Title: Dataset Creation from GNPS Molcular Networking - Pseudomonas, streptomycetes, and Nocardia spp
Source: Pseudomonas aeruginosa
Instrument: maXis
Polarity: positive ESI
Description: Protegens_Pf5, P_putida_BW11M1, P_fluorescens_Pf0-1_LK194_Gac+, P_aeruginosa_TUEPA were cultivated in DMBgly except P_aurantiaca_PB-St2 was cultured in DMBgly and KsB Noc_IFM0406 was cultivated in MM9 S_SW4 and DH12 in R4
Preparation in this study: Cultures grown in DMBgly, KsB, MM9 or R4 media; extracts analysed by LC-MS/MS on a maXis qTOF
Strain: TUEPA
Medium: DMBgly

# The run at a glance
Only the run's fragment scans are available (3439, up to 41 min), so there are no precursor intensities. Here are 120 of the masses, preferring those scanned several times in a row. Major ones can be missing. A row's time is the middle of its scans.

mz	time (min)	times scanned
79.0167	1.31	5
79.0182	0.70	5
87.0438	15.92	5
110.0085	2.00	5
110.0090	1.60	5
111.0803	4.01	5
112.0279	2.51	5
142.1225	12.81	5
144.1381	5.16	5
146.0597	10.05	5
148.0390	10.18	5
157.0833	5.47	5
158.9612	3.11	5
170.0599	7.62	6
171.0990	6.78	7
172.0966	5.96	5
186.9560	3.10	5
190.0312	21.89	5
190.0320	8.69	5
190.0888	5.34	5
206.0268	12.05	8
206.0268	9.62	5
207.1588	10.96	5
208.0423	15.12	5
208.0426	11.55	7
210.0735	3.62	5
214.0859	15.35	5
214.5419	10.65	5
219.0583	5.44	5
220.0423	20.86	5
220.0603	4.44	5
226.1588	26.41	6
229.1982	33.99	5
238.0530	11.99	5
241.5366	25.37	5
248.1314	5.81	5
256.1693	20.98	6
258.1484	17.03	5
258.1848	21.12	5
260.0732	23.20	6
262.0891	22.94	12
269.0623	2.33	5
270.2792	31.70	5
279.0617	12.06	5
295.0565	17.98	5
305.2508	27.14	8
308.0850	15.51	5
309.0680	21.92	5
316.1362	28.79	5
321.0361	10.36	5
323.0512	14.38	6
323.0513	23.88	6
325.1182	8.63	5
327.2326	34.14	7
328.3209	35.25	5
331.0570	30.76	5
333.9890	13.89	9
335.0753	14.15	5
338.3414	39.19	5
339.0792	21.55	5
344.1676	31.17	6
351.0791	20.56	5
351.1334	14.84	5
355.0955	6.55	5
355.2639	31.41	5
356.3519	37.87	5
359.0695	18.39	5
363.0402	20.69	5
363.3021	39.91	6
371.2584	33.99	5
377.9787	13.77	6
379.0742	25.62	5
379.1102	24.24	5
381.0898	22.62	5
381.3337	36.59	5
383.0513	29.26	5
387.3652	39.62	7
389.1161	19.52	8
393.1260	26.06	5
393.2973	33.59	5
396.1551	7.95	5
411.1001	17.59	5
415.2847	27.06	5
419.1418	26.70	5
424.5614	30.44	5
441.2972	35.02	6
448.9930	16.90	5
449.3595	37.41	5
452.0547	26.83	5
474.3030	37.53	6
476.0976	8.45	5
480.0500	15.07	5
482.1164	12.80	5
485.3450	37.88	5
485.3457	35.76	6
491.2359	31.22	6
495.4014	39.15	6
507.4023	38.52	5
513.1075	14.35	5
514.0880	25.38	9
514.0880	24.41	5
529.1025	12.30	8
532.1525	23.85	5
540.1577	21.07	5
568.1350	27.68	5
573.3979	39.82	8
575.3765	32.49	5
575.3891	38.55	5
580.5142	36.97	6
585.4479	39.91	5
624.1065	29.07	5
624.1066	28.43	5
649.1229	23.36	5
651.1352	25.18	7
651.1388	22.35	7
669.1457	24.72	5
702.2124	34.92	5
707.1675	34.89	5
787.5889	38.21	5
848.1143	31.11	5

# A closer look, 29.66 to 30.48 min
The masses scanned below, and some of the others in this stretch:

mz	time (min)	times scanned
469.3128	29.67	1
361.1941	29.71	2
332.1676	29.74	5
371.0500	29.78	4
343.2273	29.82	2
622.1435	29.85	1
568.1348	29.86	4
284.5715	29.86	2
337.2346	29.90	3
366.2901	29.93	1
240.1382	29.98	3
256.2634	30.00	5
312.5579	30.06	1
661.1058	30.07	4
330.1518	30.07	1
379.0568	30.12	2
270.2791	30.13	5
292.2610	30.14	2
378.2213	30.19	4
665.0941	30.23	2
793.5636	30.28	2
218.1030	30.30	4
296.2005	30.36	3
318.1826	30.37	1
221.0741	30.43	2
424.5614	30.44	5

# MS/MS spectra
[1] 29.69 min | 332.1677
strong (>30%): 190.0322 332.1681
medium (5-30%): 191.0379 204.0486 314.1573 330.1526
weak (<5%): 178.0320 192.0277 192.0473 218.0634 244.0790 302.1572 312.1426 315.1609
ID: Losses from the precursor: H2O to 314.1573. Tentative formulas, best first: C13H27NNaO7+ 0.65; C19H26NO2S+ 0.35. The first would be C13H27NO7 as [M+Na]+. If C13H27NNaO7+: fragment formulas: 314.1573 C13H25NNaO6+, 302.1572 C12H25NNaO6+, 218.0634 C6H13NNaO6+, 204.0486 C5H11NNaO6+, 192.0473 C4H11NNaO6+, 178.0320 C3H9NNaO6+.

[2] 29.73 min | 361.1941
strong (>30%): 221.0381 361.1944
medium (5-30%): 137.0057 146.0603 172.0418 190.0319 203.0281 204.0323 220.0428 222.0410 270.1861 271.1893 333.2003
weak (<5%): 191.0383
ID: Losses from the precursor: CO to 333.2003. Tentative formulas, best first: C20H29N2O2S+ 0.37.

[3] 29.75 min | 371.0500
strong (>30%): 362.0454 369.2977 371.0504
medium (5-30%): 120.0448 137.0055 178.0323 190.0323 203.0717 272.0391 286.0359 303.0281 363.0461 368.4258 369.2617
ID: Reads as iron adduct ion (FeC17H19N2O2S+).

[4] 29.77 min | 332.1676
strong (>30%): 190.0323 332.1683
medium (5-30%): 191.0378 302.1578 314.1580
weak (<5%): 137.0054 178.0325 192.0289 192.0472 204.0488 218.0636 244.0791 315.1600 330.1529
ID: Level 4: C19H25NO2S | [M+H]+.
Assigned peaks:
  m/z 332.1683 C19H26NO2S+ precursor
  m/z 314.1580 C19H24NOS+ (H2O lost)
  m/z 302.1578 C18H24NOS+ (CH2O lost)
  m/z 218.0636 C12H12NOS+
  m/z 192.0472 C10H10NOS+

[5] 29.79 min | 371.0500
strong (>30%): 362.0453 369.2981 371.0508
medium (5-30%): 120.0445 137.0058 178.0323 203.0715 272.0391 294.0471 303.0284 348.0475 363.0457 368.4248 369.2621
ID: Reads as iron adduct ion (FeC17H19N2O2S+).

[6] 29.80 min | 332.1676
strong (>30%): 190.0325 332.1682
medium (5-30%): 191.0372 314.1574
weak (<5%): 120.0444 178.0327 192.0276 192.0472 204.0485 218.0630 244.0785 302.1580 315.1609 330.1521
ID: Formula only (level 4): C19H25NO2S, [M+H]+.
Assigned peaks:
  m/z 332.1682 C19H26NO2S+ precursor
  m/z 314.1574 C19H24NOS+ (H2O lost)
  m/z 302.1580 C18H24NOS+ (CH2O lost)
  m/z 218.0630 C12H12NOS+
  m/z 204.0485 C11H10NOS+
  m/z 192.0472 C10H10NOS+
  m/z 120.0444 C7H6NO+

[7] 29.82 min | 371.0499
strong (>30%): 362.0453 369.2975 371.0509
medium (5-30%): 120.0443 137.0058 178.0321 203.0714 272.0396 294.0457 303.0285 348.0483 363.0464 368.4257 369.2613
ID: Reads as iron adduct ion (FeC17H19N2O2S+).

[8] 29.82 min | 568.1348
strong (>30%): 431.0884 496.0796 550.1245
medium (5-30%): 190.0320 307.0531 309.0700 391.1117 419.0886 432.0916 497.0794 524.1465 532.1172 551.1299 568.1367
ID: Losses from the precursor: H2O to 550.1245, CO2 to 524.1465. Tentative formulas, best first: C20H31N3O12PS+ 0.16; C21H31ClN3O11S+ 0.12.

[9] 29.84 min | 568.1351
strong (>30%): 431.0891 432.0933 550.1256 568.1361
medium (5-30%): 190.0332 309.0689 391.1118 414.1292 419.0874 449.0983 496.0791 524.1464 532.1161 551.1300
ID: Losses from the precursor: H2O to 550.1256, 2 H2O to 532.1161, CO2 to 524.1464. Tentative formulas, best first: C20H31N3O12PS+ 0.17; C21H31ClN3O11S+ 0.17.

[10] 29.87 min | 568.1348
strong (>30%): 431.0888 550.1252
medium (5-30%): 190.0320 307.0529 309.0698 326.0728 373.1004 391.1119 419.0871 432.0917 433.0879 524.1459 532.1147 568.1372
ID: Losses from the precursor: H2O to 550.1252, 2 H2O to 532.1147, CO2 to 524.1459. Tentative formulas, best first: C20H31N3O12PS+ 0.18; C21H31ClN3O11S+ 0.14.

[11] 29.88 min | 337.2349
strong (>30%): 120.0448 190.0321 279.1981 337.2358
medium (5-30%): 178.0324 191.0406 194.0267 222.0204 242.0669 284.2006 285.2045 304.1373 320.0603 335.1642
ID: Best ion formula, uncertain: C18H34NaO4+. This scan alone may not settle the call. Much of the strong signal is not assigned to this ion.

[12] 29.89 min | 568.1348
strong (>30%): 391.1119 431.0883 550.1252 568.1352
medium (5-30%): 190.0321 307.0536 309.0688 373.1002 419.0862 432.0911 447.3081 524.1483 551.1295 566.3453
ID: Losses from the precursor: H2O to 550.1252. Tentative formulas, best first: C20H31N3O12PS+ 0.16.

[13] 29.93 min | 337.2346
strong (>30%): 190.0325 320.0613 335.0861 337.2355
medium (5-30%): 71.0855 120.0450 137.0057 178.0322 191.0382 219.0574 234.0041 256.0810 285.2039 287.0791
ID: Best ion formula, uncertain: C18H34NaO4+. This scan alone may not settle the call. Much of the strong signal is not assigned to this ion.

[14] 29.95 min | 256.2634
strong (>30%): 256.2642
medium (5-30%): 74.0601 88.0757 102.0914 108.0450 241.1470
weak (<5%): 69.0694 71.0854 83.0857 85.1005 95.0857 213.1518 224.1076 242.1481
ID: Ion C16H34NO+, likely [M+H]+ of C16H33NO; structure open.
Assigned peaks:
  m/z 256.2642 C16H34NO+ precursor
  m/z 102.0914 C5H12NO+
  m/z 95.0857 C7H11+
  m/z 88.0757 C4H10NO+
  m/z 85.1005 C6H13+
  m/z 83.0857 C6H11+
  m/z 74.0601 C3H8NO+
  m/z 71.0854 C5H11+
  m/z 69.0694 C5H9+
Possible structures for C16H33NO [M+H]+ (probability):
  Palmitamide, CCCCCCCCCCCCCCCC(N)=O, p=0.24
  none of these, p=0.76

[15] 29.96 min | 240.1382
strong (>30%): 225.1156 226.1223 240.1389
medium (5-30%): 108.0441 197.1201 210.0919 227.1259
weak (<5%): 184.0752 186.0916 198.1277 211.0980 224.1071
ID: Ion formula C16H18NO+; adduct and structure open.
Assigned peaks:
  m/z 240.1389 C16H18NO+ precursor
  m/z 226.1223 C15H16NO+ (CH2 lost)
  m/z 225.1156 C15H15NO+•
  m/z 224.1071 C15H14NO+ (CH4 lost)
  m/z 210.0919 C14H12NO+ (C2H6 lost)
  m/z 184.0752 C12H10NO+ (C4H8 lost)
  m/z 108.0441 C6H6NO+

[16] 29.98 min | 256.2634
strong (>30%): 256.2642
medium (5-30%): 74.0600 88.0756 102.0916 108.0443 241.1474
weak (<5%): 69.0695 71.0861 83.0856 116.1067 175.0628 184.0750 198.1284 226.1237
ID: Ion C16H34NO+, likely [M+H]+ of C16H33NO; structure open.
Assigned peaks:
  m/z 256.2642 C16H34NO+ precursor
  m/z 116.1067 C6H14NO+
  m/z 102.0916 C5H12NO+
  m/z 88.0756 C4H10NO+
  m/z 83.0856 C6H11+
  m/z 74.0600 C3H8NO+
  m/z 71.0861 C5H11+
  m/z 69.0695 C5H9+

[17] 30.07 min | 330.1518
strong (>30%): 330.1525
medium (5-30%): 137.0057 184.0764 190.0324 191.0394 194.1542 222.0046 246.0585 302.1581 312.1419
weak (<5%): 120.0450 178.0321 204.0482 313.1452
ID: Ion C19H24NO2S+, likely [M+H]+ of C19H23NO2S; structure open.
Assigned peaks:
  m/z 330.1525 C19H24NO2S+ precursor
  m/z 312.1419 C19H22NOS+ (H2O lost)
  m/z 302.1581 C18H24NOS+ (CO lost)
  m/z 246.0585 C13H12NO2S+ (C6H12 lost)
  m/z 204.0482 C11H10NOS+
  m/z 194.1542 C12H20NO+
  m/z 191.0394 C10H9NOS+•
  m/z 184.0764 C12H10NO+
  m/z 178.0321 C9H8NOS+
  m/z 137.0057 C7H5OS+
  m/z 120.0450 C7H6NO+

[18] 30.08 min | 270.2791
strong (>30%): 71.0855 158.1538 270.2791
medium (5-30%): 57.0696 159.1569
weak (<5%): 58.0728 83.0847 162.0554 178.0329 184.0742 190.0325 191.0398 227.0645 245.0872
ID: Ion C17H36NO+, likely [M+H]+ of C17H35NO; structure open. This scan alone may not settle the call.
Assigned peaks:
  m/z 270.2791 C17H36NO+ precursor
  m/z 158.1538 C9H20NO+
  m/z 71.0855 C5H11+
  m/z 57.0696 C4H9+

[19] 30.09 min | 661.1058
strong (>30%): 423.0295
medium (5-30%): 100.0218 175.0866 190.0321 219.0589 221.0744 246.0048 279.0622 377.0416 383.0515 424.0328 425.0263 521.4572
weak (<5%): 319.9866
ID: Tentative formulas, best first: C33H22N2NaO12+ 0.16.

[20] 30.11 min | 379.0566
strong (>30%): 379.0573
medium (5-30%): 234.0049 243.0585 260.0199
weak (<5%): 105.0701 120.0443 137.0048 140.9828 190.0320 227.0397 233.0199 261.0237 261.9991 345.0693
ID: Ion C20H15N2O2S2+, likely [M+H]+ of C20H14N2O2S2; structure open.
Assigned peaks:
  m/z 379.0573 C20H15N2O2S2+ precursor
  m/z 345.0693 C20H13N2O2S+ (H2S lost)
  m/z 261.9991 C12H8NO2S2+
  m/z 260.0199 C13H10NOS2+
  m/z 243.0585 C13H11N2OS+
  m/z 234.0049 C11H8NOS2+
  m/z 233.0199 C11H9N2S2+
  m/z 227.0397 C13H9NOS+•
  m/z 140.9828 C6H5S2+
  m/z 137.0048 C7H5OS+
  m/z 120.0443 C7H6NO+
  m/z 105.0701 C8H9+

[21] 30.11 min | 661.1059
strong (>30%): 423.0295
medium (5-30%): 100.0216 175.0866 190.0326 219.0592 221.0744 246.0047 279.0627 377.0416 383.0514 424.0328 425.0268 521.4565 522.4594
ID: Tentative formulas, best first: C33H22N2NaO12+ 0.15.

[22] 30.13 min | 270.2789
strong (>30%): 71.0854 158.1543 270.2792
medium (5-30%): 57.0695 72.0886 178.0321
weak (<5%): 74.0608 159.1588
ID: Ion C17H36NO+, likely [M+H]+ of C17H35NO; structure open.
Assigned peaks:
  m/z 270.2792 C17H36NO+ precursor
  m/z 158.1543 C9H20NO+
  m/z 71.0854 C5H11+
  m/z 57.0695 C4H9+
Possible structures for C17H35NO [M+H]+ (probability):
  N,N-bis(2-ethylhexyl)formamide, CCCCC(CC)CN(C=O)CC(CC)CCCC, p=0.17
  N,N-dioctylformamide, CCCCCCCCN(C=O)CCCCCCCC, p=0.06
  N-octylnonanamide, CCCCCCCCNC(=O)CCCCCCCC, p=0.04
  none of these, p=0.73

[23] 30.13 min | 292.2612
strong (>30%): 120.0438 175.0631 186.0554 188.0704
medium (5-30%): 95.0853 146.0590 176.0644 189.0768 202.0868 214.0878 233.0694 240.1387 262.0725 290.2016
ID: Elutes with scan 18, and the two masses fit one molecule, C17H35NO, as [M+H]+ there and [M+Na]+ here. So this ion is probably C17H35NNaO+.

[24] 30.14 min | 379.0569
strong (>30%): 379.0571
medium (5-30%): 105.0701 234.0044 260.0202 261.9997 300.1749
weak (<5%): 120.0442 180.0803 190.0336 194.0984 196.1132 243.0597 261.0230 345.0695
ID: Ion C20H15N2O2S2+, likely [M+H]+ of C20H14N2O2S2; structure open.
Assigned peaks:
  m/z 379.0571 C20H15N2O2S2+ precursor
  m/z 345.0695 C20H13N2O2S+ (H2S lost)
  m/z 261.9997 C12H8NO2S2+
  m/z 260.0202 C13H10NOS2+
  m/z 243.0597 C13H11N2OS+
  m/z 234.0044 C11H8NOS2+
  m/z 180.0803 C13H10N+
  m/z 120.0442 C7H6NO+
  m/z 105.0701 C8H9+

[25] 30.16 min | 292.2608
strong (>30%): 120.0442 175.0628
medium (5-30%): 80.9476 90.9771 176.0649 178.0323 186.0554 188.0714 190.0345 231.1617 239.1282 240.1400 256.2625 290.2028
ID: Appears at about the same time as scan 18, and together they fit one molecule, C17H35NO, as [M+H]+ there and [M+Na]+ here. So this ion is probably C17H35NNaO+.

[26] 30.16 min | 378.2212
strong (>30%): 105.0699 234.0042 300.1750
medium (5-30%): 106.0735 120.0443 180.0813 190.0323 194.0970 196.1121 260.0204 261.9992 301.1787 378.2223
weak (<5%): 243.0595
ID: Ion C28H28N+, likely [M+H]+ of C28H27N; structure open.
Assigned peaks:
  m/z 378.2223 C28H28N+ precursor
  m/z 300.1750 C22H22N+ (C6H6 lost)
  m/z 196.1121 C14H14N+
  m/z 194.0970 C14H12N+
  m/z 180.0813 C13H10N+
  m/z 105.0699 C8H9+
Possible structures for C28H27N [M+H]+ (probability):
  4-(1-phenylethyl)-N-[4-(1-phenylethyl)phenyl]aniline, CC(c1ccccc1)c1ccc(Nc2ccc(C(C)c3ccccc3)cc2)cc1, p=0.16
  2-(1-phenylethyl)-N-[2-(1-phenylethyl)phenyl]aniline, CC(c1ccccc1)c1ccccc1Nc1ccccc1C(C)c1ccccc1, p=0.05
  none of these, p=0.79

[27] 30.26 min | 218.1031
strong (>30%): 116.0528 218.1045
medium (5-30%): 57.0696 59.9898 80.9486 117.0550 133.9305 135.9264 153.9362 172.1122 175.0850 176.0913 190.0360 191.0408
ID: Best ion formula, uncertain: C10H20NS2+. This scan alone may not settle the call.

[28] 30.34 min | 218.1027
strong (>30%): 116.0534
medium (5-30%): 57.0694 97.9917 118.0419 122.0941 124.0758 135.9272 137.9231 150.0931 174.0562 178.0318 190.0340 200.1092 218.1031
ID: Ion C10H20NS2+, likely [M+H]+ of C10H19NS2; structure open. This scan alone may not settle the call.
Assigned peaks:
  m/z 218.1031 C10H20NS2+ precursor
  m/z 116.0534 C5H10NS+
  m/z 57.0694 C4H9+

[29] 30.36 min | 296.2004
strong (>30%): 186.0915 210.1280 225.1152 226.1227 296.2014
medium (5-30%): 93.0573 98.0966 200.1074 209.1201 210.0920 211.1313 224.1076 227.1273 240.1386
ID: Best ion formula, uncertain: C20H26NO+.
Assigned peaks:
  m/z 296.2014 C20H26NO+ precursor
  m/z 240.1386 C16H18NO+ (C4H8 lost)
  m/z 226.1227 C15H16NO+ (C5H10 lost)
  m/z 225.1152 C15H15NO+•
  m/z 224.1076 C15H14NO+ (C5H12 lost)
  m/z 210.1280 C15H16N+ (C5H10O lost)
  m/z 210.0920 C14H12NO+ (C6H14 lost)
  m/z 209.1201 C15H15N+•
  m/z 200.1074 C13H14NO+ (C7H12 lost)
  m/z 186.0915 C12H12NO+
  m/z 98.0966 C6H12N+
  m/z 93.0573 C6H7N+•

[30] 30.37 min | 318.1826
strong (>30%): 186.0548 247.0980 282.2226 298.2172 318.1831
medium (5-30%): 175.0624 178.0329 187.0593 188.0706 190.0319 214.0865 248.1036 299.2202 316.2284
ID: Best ion formula, uncertain: C20H25NNaO+. Another ion of the same compound would help confirm this. Much of the strong signal is not assigned to this ion.

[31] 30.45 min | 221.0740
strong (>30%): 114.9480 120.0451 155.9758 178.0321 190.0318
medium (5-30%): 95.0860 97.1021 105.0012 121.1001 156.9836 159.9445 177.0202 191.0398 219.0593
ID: Best ion formula, uncertain: C11H13N2OS+.
Assigned peaks:
  m/z 191.0398 C10H9NOS+•
  m/z 178.0321 C9H8NOS+ (C2H5N lost)
  m/z 120.0451 C7H6NO+
  m/z 95.0860 C7H11+

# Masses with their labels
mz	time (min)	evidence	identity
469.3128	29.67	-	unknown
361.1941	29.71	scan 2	unknown
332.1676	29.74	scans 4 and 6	probably C19H25NO2S [M+H]+
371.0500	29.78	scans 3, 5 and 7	probably an iron adduct ion
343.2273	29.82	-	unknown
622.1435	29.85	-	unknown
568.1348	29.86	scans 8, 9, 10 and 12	unknown
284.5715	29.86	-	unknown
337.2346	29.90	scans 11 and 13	tentatively C18H34NaO4+ (the spectrum may be mixed)
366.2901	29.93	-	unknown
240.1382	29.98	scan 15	C16H18NO+
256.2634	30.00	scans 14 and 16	probably C16H33NO [M+H]+
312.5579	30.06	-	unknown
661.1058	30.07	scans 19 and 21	unknown
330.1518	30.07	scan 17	probably C19H23NO2S [M+H]+
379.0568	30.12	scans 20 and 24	probably C20H14N2O2S2 [M+H]+
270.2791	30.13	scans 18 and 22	probably C17H35NO [M+H]+
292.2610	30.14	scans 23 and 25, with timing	probably [M+Na]+ of the molecule that gives 270.2791 (C17H35NO)
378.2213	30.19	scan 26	probably C28H27N [M+H]+
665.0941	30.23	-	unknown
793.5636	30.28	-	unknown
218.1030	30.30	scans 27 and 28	probably C10H19NS2 [M+H]+
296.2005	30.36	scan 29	tentatively C20H26NO+
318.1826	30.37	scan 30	tentatively C20H25NNaO+ (the spectrum may be mixed)
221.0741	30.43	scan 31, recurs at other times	tentatively C11H13N2OS+ (perhaps background, or a peak's tail)
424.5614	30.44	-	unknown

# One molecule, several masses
- At 30.13 min, 2 masses probably come from one molecule, C17H35NO: 270.2791 [M+H]+ and 292.2610 [M+Na]+.